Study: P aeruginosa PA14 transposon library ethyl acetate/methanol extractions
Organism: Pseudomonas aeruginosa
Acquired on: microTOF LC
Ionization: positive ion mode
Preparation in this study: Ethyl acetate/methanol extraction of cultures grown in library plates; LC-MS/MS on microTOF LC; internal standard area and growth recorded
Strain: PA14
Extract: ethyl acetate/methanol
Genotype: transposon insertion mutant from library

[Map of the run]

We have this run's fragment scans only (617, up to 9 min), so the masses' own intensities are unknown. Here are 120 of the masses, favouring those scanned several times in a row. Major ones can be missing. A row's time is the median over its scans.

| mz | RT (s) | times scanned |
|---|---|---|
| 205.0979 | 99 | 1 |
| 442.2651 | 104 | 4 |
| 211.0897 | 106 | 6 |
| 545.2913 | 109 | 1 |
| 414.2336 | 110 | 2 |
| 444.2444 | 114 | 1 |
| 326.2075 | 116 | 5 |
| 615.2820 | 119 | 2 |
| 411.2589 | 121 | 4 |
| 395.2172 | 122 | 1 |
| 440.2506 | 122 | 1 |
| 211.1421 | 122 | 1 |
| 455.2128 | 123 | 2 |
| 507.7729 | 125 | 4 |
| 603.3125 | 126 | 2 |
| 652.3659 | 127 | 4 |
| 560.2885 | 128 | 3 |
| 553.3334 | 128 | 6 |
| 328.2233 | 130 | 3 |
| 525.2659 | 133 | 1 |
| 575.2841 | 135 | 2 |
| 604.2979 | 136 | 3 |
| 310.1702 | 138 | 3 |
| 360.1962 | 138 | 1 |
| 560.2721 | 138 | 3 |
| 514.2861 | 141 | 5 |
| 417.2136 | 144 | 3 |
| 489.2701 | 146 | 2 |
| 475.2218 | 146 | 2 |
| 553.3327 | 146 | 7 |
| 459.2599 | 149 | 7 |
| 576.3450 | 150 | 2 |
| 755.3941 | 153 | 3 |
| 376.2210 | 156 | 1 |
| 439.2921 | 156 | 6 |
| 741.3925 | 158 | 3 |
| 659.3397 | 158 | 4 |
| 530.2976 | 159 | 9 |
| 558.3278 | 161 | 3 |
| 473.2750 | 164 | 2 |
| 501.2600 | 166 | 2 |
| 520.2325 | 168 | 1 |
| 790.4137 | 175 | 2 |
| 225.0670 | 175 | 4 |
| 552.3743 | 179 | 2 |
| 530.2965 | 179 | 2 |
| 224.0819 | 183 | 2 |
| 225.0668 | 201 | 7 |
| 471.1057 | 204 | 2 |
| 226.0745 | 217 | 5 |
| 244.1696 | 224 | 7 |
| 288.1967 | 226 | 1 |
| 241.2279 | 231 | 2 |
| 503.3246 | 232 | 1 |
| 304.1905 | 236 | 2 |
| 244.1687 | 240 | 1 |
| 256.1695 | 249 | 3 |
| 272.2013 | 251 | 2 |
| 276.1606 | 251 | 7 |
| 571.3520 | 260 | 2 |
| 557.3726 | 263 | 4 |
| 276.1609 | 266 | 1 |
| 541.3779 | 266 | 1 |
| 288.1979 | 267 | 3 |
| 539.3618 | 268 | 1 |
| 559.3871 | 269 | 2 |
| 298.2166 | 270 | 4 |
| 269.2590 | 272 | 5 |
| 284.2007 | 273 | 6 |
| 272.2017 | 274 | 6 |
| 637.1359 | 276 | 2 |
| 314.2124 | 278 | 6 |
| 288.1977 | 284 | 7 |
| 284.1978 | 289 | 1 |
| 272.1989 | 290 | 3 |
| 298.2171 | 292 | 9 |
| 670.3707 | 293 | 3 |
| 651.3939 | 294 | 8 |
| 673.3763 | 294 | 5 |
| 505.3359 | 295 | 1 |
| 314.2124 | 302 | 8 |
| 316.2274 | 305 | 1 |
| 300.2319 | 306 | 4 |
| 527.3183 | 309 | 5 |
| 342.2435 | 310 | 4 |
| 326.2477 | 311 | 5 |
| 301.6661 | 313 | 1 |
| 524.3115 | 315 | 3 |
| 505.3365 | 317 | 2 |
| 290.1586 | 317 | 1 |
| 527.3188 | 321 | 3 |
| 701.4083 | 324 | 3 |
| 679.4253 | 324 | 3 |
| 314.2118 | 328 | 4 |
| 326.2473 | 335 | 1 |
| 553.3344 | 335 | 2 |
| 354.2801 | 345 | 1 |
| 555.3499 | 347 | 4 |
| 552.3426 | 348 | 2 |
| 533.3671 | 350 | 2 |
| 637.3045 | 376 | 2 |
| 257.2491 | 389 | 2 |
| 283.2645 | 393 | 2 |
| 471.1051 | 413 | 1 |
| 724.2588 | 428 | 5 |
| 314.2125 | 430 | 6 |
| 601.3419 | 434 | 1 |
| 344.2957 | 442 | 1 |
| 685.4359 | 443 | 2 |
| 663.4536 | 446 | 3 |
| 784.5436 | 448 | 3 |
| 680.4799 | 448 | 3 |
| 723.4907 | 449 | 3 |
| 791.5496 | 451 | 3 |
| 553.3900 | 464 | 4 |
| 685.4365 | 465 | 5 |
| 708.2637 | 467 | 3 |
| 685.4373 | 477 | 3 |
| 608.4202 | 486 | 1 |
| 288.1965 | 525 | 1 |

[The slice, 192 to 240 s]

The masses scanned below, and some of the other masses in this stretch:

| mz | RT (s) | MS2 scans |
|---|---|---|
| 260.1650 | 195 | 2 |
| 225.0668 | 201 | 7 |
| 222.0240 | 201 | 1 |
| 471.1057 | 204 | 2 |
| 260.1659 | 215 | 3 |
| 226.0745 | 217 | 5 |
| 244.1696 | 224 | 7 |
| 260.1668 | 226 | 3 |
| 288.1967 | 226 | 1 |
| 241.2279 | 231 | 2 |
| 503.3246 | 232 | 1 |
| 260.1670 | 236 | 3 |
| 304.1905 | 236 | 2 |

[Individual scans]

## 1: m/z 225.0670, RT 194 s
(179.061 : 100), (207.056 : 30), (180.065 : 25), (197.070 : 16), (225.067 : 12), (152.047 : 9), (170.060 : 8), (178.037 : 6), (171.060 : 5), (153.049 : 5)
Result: phenazine-1-carboxylic acid, O=C(O)c1cccc2nc3ccccc3nc12; C13H8N2O2, [M+H]+. No standard was run. A better scan would help confirm this.
Chance of each structure for C13H8N2O2 [M+H]+:
  phenazine-1-carboxylic acid, O=C(O)c1cccc2nc3ccccc3nc12 93%
  something else 7%
Fragment ions:
  m/z 225.067 C13H9N2O2+ precursor
  m/z 207.056 C13H7N2O+
  m/z 197.070 C12H9N2O+
  m/z 179.061 C12H7N2+
  m/z 170.060 C11H8NO+

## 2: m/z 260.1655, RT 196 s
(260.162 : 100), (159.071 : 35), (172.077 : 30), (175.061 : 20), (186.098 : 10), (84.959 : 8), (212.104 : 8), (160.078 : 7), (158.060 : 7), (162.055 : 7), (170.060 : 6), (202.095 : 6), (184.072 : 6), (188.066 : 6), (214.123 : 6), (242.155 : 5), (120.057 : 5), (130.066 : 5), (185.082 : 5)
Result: Ion C16H22NO2+, likely [M+H]+ of C16H21NO2; structure open.

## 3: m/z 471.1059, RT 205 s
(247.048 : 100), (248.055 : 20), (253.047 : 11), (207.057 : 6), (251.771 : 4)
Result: Comes out with scan 1, and the two masses fit one molecule, C13H8N2O2, as [M+H]+ there and [2M+Na]+ here. So this ion is probably C26H16N4NaO4+.
Fragment ions:
  m/z 207.057 C13H7N2O+

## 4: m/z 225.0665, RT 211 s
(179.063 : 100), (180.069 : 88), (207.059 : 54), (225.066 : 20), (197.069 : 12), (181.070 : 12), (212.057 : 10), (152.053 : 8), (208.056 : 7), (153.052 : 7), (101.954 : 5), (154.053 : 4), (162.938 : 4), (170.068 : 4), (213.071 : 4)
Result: Composition C13H9N2O2+; not identified further. A better scan would help confirm this.

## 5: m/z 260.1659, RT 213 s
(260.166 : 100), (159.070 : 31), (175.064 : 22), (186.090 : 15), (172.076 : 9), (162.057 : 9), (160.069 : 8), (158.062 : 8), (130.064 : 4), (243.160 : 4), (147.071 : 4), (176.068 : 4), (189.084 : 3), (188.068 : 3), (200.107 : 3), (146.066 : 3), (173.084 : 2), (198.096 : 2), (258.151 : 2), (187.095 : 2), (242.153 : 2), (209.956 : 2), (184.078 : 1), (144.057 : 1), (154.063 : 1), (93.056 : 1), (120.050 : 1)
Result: Reads as calcium adduct ion (CaC15H26N+).

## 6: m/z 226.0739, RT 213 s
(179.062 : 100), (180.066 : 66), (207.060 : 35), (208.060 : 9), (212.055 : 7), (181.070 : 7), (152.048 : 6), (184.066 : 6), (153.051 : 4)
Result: Reads as calcium adduct ion (CaC6H18O6+). A better scan would help confirm this.

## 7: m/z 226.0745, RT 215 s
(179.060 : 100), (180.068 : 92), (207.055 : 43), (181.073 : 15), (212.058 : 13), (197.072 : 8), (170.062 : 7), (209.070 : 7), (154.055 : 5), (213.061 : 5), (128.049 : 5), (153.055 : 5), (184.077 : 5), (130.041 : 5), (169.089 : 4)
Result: Reads as calcium adduct ion (CaC6H18O6+). A better scan would help confirm this.

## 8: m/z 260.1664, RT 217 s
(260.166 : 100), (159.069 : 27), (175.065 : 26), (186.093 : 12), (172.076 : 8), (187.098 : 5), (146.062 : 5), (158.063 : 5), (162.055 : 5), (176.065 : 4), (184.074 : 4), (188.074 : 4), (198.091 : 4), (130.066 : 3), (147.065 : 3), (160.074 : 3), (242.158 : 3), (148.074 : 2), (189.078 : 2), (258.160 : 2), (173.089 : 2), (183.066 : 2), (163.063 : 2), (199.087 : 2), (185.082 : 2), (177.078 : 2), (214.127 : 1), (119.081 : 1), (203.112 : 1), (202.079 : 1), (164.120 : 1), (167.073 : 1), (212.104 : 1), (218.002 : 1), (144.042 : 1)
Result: Reads as calcium adduct ion (CaC15H26N+).

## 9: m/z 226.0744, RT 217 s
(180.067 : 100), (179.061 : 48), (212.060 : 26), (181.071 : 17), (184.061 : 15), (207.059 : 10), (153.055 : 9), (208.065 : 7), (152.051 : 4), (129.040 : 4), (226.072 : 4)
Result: Reads as calcium adduct ion (CaC6H18O6+). A better scan would help confirm this.

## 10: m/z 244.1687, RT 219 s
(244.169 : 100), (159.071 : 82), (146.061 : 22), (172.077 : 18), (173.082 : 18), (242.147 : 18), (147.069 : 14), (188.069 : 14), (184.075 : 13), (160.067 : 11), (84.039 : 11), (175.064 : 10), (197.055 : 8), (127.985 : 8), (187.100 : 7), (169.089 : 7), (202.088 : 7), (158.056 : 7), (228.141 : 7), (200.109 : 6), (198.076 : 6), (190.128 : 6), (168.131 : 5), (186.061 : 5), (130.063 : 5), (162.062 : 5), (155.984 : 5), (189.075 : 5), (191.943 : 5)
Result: Ion C16H22NO+, likely [M+H]+ of C16H21NO; structure open.

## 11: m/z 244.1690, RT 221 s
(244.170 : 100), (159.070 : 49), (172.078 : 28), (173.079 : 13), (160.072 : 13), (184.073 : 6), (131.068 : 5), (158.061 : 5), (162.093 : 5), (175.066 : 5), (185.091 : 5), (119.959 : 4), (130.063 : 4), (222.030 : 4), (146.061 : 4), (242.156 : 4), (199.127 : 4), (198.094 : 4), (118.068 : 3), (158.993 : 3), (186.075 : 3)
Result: Ion formula probably C16H22NO+. A better scan would help confirm this.

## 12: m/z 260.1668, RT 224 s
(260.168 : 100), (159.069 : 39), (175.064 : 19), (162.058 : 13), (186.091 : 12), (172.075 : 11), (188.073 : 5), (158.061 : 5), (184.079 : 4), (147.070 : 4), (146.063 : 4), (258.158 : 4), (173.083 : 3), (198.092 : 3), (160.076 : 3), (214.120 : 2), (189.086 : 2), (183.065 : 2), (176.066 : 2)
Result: Reads as calcium adduct ion (CaC15H26N+).

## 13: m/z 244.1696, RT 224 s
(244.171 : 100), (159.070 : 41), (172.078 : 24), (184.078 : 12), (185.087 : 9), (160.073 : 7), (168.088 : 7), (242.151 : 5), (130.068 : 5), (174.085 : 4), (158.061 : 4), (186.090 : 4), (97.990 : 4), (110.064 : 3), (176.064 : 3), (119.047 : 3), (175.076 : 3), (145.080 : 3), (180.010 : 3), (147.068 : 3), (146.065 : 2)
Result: Ion formula probably C16H22NO+. A better scan would help confirm this.

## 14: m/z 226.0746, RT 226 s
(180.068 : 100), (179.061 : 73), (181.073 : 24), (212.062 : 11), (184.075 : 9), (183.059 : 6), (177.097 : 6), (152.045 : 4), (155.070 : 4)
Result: Reads as calcium adduct ion (CaC6H18O6+). A better scan would help confirm this.

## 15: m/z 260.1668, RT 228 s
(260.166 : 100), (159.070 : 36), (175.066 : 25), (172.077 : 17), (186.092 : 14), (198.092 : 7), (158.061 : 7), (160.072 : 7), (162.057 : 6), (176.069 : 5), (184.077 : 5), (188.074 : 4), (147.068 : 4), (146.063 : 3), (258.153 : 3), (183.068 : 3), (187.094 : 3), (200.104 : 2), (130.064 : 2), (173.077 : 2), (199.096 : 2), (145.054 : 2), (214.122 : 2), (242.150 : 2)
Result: Reads as calcium adduct ion (CaC15H26N+).

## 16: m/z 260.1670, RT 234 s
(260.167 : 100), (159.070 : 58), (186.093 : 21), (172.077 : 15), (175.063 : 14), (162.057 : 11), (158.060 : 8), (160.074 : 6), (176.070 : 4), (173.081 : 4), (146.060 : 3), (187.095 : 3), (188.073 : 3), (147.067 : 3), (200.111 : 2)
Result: Reads as calcium adduct ion (CaC15H26N+).

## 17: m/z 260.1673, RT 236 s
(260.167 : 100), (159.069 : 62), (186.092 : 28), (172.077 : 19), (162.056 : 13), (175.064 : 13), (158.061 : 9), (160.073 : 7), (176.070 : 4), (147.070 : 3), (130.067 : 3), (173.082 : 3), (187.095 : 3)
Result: Reads as calcium adduct ion (CaC15H26N+).

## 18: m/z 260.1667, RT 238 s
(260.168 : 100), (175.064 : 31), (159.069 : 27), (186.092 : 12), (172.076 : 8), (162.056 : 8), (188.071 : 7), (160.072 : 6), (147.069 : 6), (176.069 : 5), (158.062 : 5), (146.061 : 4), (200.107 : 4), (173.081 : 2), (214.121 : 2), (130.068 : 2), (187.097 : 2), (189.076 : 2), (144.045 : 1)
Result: Reads as calcium adduct ion (CaC15H26N+).

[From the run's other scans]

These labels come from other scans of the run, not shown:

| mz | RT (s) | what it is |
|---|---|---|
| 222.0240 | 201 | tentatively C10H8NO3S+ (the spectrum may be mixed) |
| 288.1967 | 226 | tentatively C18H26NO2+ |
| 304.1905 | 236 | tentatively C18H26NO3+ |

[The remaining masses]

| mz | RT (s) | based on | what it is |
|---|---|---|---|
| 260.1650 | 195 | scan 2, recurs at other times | probably C16H21NO2 [M+H]+ (perhaps background, or a peak's tail) |
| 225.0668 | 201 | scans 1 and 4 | likely phenazine-1-carboxylic acid, C13H8N2O2 [M+H]+ |
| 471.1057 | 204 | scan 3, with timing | probably [2M+Na]+ of the molecule that gives 225.0668 (likely phenazine-1-carboxylic acid) |
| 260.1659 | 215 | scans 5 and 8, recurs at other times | probably a calcium adduct ion (perhaps background, or a peak's tail) |
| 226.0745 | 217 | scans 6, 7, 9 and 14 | probably a calcium adduct ion |
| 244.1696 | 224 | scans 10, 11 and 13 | probably C16H21NO [M+H]+ |
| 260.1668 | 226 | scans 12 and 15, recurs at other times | probably a calcium adduct ion (perhaps background, or a peak's tail) |
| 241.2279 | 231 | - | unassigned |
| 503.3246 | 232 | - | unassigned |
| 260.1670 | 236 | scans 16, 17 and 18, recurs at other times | probably a calcium adduct ion (perhaps background, or a peak's tail) |

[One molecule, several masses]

- At 201 s, 2 masses probably come from one molecule, likely phenazine-1-carboxylic acid (C13H8N2O2): 225.0668 [M+H]+ and 471.1057 [2M+Na]+.